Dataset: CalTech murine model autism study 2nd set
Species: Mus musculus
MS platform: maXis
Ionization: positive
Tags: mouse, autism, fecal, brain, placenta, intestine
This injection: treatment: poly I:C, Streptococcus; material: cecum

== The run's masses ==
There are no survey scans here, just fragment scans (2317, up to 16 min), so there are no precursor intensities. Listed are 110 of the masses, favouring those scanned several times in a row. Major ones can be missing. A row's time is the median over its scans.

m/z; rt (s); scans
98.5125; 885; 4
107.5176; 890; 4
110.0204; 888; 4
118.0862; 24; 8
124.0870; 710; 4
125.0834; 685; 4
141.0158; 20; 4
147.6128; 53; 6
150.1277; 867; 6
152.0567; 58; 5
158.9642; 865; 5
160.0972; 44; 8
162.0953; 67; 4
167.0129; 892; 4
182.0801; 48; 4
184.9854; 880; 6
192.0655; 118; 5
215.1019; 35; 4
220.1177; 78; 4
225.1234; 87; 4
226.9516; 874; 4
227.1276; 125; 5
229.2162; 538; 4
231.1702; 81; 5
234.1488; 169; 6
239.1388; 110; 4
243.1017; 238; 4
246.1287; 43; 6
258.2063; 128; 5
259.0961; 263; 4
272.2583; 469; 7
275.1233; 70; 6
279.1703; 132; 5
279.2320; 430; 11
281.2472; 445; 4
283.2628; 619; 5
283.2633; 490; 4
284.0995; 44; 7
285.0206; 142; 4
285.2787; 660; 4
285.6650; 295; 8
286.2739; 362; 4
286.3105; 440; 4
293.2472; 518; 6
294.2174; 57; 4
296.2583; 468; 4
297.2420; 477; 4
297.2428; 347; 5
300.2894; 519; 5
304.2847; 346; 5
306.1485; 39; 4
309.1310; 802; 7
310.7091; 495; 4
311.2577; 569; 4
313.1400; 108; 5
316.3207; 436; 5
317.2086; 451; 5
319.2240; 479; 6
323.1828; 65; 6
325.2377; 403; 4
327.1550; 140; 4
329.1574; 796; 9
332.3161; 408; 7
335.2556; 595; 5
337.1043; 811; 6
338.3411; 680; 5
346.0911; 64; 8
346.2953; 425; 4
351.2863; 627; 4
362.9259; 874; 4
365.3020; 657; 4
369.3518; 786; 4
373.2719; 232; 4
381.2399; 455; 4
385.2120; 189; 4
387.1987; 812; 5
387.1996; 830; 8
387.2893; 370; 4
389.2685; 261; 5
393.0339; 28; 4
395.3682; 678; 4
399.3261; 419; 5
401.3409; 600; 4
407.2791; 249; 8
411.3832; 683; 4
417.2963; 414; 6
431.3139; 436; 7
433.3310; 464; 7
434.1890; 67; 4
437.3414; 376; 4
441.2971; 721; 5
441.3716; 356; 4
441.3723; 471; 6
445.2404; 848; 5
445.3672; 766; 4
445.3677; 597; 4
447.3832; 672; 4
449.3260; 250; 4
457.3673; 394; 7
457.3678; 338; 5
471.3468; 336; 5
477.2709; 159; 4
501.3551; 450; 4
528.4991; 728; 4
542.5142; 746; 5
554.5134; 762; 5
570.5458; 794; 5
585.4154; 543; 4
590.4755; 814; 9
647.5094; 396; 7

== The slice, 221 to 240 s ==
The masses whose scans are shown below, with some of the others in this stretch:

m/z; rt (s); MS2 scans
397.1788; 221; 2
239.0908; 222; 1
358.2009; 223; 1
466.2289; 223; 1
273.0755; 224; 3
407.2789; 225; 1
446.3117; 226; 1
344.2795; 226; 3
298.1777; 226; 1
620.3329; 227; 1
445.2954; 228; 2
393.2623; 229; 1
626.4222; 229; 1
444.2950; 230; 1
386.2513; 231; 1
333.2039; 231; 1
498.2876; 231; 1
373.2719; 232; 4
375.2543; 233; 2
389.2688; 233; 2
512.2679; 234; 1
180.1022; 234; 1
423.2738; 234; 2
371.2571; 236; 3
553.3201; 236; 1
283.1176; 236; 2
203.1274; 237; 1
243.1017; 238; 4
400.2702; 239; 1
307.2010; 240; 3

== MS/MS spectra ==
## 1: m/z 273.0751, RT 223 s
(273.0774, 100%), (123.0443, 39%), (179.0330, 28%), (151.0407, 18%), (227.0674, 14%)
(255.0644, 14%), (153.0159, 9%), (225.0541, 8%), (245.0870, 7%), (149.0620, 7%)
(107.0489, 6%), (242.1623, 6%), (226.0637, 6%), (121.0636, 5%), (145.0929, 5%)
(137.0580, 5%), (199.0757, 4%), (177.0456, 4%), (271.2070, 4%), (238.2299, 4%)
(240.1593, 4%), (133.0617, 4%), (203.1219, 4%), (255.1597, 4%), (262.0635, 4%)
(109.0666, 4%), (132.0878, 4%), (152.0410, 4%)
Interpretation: Composition C15H13O5+; not identified further.
Candidates for C15H12O5 [M+H]+, with the chance of each:
  BIDD:ER0071, O=C1c2c(O)cc(O)cc2OCC1c1ccc(O)cc1, p=0.10
  6-Hydroxydihydrodaidzein, O=C1c2cc(O)c(O)cc2OCC1c1ccc(O)cc1, p=0.09
  something else, p=0.81
Peak assignments:
  107.0489 = C7H7O+
  121.0636 = C8H9O+
  123.0443 = C7H7O2+
  179.0330 = C9H7O4+
  199.0757 = C13H11O2+
  225.0541 = C14H9O3+
  226.0637 = C14H10O3+•
  255.0644 = C15H11O4+
  273.0774 = C15H13O5+ (precursor)

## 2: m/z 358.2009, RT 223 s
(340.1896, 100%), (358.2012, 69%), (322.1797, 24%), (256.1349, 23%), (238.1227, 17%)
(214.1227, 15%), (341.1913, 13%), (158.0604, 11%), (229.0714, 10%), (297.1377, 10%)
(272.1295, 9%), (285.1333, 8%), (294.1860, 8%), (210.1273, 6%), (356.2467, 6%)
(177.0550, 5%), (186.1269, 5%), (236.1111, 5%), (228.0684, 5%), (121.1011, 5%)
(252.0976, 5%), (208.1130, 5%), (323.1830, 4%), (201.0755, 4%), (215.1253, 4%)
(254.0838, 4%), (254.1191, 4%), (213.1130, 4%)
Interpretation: Composition C21H28NO4+; not identified further.
Peak assignments:
  121.1011 = C9H13+
  158.0604 = C10H8NO+
  177.0550 = C10H9O3+
  186.1269 = C13H16N+
  208.1130 = C15H14N+
  210.1273 = C15H16N+
  214.1227 = C14H16NO+
  238.1227 = C16H16NO+
  254.1191 = C16H16NO2+
  256.1349 = C16H18NO2+
  272.1295 = C16H18NO3+
  294.1860 = C20H24NO+
  322.1797 = C21H24NO2+
  340.1896 = C21H26NO3+
  358.2012 = C21H28NO4+ (precursor)

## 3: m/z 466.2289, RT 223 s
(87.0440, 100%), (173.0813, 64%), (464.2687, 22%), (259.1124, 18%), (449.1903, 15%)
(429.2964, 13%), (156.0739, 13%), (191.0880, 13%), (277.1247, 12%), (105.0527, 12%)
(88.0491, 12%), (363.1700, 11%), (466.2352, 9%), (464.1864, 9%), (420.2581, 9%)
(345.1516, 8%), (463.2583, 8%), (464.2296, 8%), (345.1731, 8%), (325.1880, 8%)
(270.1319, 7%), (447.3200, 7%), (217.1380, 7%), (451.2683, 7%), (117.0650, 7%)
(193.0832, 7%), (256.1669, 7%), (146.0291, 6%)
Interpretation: Ion formula probably C20H36NO11+.
Candidates for C20H32O11 [M+NH4]+, with the chance of each:
  CC(O)CC(=O)OC(C)CC(=O)OC(C)CC(=O)OC(C)CC(=O)OC(C)CC(=O)O, p=0.38
  something else, p=0.62
Peak assignments:
  87.0440 = C4H7O2+
  173.0813 = C8H13O4+
  270.1319 = C13H20NO5+
  345.1516 = C16H25O8+
  345.1731 = C13H29O10+
  363.1700 = C19H25NO6+•

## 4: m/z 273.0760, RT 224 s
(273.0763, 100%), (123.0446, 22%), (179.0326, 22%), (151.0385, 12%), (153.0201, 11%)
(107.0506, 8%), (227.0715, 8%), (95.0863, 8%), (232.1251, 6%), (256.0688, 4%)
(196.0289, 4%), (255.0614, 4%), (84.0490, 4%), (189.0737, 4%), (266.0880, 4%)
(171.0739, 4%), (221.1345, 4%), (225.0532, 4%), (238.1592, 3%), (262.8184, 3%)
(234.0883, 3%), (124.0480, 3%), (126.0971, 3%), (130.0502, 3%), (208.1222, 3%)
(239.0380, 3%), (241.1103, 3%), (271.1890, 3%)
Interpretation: Ion C15H13O5+, likely [M+H]+ of C15H12O5; structure open.

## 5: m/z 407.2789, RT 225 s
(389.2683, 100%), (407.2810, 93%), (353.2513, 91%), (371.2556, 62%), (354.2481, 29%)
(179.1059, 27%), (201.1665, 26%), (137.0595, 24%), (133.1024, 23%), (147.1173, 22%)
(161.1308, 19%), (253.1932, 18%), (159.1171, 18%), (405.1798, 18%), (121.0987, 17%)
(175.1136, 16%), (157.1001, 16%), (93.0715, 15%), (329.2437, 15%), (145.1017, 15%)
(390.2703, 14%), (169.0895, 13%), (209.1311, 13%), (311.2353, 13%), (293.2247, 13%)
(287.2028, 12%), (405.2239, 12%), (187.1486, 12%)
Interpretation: Composition C24H39O5+; not identified further. This scan alone may not settle the call.

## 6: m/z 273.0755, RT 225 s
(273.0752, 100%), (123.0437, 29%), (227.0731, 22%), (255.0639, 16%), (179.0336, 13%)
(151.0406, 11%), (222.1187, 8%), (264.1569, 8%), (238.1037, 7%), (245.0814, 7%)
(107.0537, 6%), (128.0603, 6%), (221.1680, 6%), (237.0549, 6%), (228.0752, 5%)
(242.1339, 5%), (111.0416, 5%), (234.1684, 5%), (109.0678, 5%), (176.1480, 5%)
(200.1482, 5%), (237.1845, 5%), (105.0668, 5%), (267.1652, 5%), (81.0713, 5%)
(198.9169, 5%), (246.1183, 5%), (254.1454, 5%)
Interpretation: Ion C15H13O5+, likely [M+H]+ of C15H12O5; structure open.

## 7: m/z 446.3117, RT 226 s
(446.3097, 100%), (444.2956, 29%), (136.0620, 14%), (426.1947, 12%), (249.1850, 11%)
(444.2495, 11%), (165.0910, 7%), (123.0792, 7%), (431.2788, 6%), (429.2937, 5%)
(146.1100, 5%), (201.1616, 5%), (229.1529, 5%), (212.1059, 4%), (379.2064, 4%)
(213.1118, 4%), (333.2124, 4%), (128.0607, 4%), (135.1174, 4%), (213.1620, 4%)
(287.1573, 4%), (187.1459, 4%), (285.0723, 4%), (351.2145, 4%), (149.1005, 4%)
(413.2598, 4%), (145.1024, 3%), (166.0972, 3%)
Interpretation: By mass alone: 145.1024 C11H13+, 135.1174 C10H15+. No confident formula. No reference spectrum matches.

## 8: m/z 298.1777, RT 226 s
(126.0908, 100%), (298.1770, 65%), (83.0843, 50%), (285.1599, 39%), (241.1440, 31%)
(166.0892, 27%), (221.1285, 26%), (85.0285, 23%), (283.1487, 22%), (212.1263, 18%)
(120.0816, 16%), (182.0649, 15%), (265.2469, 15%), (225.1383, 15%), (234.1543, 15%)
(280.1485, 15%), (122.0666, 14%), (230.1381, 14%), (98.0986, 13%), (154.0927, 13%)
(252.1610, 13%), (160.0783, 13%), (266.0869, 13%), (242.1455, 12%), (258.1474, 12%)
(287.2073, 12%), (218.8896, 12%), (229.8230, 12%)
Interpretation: By mass alone: 120.0816 C8H10N+, 85.0285 C4H5O2+, 83.0843 C6H11+. No confident formula. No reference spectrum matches.

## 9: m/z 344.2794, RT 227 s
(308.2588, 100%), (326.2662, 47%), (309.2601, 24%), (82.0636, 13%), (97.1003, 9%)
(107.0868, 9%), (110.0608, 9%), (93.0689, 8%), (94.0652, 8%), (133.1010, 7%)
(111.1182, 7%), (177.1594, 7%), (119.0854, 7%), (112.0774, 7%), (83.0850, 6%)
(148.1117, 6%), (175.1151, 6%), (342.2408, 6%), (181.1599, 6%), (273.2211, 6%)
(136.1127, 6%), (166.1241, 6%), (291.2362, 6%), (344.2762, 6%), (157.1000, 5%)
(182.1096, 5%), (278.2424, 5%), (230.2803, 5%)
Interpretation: Composition C19H38NO4+; not identified further.
Peak assignments:
  83.0850 = C6H11+
  93.0689 = C7H9+
  94.0652 = C6H8N+
  97.1003 = C7H13+
  107.0868 = C8H11+
  110.0608 = C6H8NO+
  119.0854 = C9H11+
  133.1010 = C10H13+
  136.1127 = C9H14N+
  148.1117 = C10H14N+
  157.1000 = C12H13+
  181.1599 = C12H21O+
  273.2211 = C19H29O+
  308.2588 = C19H34NO2+
  344.2762 = C19H38NO4+ (precursor)

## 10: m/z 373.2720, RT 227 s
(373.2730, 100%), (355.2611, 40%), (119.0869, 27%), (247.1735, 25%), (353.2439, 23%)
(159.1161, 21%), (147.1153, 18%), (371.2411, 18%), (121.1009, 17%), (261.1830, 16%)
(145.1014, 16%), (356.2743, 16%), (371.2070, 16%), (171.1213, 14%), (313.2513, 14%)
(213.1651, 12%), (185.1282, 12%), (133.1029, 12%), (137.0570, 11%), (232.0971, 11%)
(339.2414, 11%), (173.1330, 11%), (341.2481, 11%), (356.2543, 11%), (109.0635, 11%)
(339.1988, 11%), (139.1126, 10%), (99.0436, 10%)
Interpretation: Ion formula probably C24H37O3+. This scan alone may not settle the call.

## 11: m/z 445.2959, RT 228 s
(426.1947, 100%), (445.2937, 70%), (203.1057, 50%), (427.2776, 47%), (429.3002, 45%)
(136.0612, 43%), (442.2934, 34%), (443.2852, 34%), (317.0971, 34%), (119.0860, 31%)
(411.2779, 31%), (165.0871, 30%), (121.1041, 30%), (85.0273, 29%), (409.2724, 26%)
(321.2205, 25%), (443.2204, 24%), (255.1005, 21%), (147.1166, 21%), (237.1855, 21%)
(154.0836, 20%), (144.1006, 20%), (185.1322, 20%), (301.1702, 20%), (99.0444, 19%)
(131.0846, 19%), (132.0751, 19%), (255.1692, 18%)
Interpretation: Neutral losses: 2 H2O to 409.2724. By mass alone: 147.1166 C11H15+, 119.0860 C9H11+. No confident formula. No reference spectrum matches.

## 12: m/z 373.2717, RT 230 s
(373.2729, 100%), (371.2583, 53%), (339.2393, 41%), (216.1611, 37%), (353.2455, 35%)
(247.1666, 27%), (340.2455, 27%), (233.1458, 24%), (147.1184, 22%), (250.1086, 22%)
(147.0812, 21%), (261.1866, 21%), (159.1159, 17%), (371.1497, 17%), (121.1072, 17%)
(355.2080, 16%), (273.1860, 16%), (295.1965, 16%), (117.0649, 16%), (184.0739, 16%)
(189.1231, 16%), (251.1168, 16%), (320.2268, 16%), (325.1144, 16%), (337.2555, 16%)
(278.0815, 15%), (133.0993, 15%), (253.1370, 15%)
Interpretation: Ion formula probably C24H37O3+. This scan alone may not settle the call. Much of the strong signal is not assigned to this ion.

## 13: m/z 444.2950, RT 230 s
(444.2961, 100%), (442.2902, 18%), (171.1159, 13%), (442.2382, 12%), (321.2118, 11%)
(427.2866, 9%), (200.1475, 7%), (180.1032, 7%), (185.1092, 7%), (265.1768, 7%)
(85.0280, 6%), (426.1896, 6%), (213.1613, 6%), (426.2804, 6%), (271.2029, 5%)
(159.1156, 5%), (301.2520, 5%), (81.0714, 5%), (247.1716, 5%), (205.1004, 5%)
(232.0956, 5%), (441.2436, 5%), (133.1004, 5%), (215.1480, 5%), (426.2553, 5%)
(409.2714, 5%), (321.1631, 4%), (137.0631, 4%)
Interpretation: By mass alone: 85.0280 C4H5O2+. No confident formula. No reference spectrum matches.

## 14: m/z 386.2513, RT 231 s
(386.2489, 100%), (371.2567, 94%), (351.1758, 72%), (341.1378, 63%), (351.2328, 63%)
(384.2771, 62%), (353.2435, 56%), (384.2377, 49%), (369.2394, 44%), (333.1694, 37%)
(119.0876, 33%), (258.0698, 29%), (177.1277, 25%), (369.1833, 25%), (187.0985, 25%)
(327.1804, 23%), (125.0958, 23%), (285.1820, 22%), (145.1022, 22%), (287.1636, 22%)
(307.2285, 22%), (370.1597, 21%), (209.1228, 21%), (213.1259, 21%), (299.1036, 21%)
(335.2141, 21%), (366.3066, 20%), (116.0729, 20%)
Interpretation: By mass alone: 145.1022 C11H13+. No confident formula. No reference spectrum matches.

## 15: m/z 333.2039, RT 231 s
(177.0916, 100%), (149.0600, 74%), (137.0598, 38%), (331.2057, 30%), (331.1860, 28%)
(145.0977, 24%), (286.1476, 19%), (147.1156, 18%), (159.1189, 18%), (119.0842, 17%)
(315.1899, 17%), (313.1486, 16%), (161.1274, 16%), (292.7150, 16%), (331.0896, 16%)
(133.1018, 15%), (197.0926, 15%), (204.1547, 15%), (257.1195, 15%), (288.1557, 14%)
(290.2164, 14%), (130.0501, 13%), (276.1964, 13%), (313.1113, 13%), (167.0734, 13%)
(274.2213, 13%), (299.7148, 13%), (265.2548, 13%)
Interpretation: Ion formula probably C20H29O4+. The call may need more than this one scan. Much of the strong signal is not assigned to this ion.

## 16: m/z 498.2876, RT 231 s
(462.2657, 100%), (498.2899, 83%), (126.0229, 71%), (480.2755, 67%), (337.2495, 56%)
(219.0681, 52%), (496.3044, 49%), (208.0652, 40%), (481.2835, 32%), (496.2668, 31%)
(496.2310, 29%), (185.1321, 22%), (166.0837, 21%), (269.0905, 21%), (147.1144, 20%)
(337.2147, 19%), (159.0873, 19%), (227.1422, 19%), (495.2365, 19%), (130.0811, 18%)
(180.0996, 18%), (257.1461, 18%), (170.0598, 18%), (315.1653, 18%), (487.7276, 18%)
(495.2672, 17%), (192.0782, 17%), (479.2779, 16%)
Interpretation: Ion formula probably C26H44NO6S+. Class: Steroids and steroid derivatives.
Peak assignments:
  126.0229 = C2H8NO3S+
  170.0598 = C11H8NO+
  185.1321 = C14H17+
  192.0782 = C11H12O3+•
  208.0652 = C7H14NO4S+
  219.0681 = C9H15O4S+
  227.1422 = C16H19O+
  269.0905 = C12H15NO6+•
  315.1653 = C15H25NO6+•
  337.2147 = C23H29O2+
  462.2657 = C26H40NO4S+
  480.2755 = C26H42NO5S+
  481.2835 = C26H43NO5S+•
  498.2899 = C26H44NO6S+ (precursor)

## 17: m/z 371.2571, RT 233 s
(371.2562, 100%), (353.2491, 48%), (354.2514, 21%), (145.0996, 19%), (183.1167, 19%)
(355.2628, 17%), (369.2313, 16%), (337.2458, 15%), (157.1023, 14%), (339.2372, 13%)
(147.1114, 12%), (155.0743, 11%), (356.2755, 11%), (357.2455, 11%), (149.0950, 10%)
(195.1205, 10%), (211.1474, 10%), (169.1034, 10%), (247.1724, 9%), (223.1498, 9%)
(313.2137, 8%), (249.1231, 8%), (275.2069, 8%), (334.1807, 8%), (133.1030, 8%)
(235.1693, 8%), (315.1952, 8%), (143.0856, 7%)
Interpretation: Composition C24H35O3+; not identified further.

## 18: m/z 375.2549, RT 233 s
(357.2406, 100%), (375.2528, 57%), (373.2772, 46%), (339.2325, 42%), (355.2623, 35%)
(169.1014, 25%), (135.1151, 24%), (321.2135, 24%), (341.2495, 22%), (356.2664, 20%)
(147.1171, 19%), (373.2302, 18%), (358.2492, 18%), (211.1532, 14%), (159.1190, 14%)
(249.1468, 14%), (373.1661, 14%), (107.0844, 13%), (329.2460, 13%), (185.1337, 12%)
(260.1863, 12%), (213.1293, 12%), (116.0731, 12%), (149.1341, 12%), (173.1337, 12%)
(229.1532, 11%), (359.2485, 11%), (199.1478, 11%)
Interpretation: Composition C23H35O4+; not identified further.

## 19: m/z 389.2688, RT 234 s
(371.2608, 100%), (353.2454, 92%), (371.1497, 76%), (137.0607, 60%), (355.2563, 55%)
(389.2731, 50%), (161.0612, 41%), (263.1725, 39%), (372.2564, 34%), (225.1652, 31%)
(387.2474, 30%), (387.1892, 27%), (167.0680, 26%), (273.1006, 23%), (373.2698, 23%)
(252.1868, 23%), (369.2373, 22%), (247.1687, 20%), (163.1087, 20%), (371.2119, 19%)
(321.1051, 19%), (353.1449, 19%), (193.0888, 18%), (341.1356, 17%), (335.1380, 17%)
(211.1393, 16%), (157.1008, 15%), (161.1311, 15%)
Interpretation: Neutral losses: 2 H2O to 353.2454. By mass alone: 157.1008 C12H13+. No confident formula. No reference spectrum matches.

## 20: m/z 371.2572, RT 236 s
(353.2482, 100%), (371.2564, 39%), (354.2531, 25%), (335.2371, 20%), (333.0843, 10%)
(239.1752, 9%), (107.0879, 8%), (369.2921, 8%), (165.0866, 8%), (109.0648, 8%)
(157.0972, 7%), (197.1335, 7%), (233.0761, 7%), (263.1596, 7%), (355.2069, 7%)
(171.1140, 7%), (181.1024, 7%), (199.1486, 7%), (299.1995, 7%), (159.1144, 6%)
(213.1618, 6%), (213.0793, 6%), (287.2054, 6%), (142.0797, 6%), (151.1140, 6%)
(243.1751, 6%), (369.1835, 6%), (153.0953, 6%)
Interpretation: Ion formula probably C24H35O3+.
Peak assignments:
  109.0648 = C7H9O+
  181.1024 = C14H13+
  197.1335 = C15H17+
  199.1486 = C15H19+
  243.1751 = C17H23O+
  299.1995 = C20H27O2+
  335.2371 = C24H31O+
  353.2482 = C24H33O2+
  371.2564 = C24H35O3+ (precursor)

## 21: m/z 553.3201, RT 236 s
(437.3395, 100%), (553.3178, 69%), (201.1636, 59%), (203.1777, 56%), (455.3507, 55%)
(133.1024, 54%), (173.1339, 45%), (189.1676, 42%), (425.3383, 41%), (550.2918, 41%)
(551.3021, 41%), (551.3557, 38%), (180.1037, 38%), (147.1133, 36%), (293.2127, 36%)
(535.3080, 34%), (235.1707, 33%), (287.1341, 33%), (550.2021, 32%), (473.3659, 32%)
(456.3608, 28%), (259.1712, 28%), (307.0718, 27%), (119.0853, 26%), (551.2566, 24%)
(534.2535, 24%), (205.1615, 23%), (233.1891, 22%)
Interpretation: Ion formula probably C30H49O7S+.

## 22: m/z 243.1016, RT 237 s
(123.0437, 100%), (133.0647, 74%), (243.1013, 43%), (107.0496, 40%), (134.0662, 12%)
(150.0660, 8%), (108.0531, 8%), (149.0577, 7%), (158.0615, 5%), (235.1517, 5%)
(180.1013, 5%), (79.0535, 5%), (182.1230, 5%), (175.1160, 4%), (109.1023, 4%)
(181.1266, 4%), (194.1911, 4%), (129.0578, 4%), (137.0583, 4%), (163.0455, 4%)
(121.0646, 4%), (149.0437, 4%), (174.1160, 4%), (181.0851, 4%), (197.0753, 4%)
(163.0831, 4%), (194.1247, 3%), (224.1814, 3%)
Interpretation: Ion C15H15O3+, likely [M+H]+ of C15H14O3; structure open. This scan alone may not settle the call.
Candidates for C15H14O3 [M+H]+, with the chance of each:
  Equol, Oc1ccc(C2COc3cc(O)ccc3C2)cc1, p=0.31
  3-(3-hydroxyphenyl)-3,4-dihydro-2H-1-benzopyran-7-ol, Oc1cccc(C2COc3cc(O)ccc3C2)c1, p=0.03
  something else, p=0.66
Peak assignments:
  79.0535 = C6H7+
  107.0496 = C7H7O+
  123.0437 = C7H7O2+
  133.0647 = C9H9O+
  243.1013 = C15H15O3+ (precursor)

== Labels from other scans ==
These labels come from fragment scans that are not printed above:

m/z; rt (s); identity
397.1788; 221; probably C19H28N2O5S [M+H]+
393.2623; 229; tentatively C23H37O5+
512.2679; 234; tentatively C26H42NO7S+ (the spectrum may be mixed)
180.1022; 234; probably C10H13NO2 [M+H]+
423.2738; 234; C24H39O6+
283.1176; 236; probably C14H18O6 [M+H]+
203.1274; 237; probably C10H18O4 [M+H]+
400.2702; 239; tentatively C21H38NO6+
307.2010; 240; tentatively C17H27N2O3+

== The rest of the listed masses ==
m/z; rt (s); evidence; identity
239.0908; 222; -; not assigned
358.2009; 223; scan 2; C21H28NO4+
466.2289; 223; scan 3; tentatively C20H36NO11+
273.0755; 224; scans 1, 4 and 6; probably C15H12O5 [M+H]+
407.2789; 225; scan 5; probably C24H39O5+
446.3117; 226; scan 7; not assigned
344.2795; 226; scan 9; C19H38NO4+
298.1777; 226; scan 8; not assigned
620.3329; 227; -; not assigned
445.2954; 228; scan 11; not assigned
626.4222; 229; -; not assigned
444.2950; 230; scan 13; not assigned
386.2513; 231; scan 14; not assigned
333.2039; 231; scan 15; tentatively C20H29O4+ (the spectrum may be mixed)
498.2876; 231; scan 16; tentatively C26H44NO6S+
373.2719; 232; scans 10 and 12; tentatively C24H37O3+
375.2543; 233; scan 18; probably C23H35O4+
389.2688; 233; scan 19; not assigned
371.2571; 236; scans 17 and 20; probably C24H35O3+
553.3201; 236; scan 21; tentatively C30H49O7S+
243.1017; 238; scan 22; probably C15H14O3 [M+H]+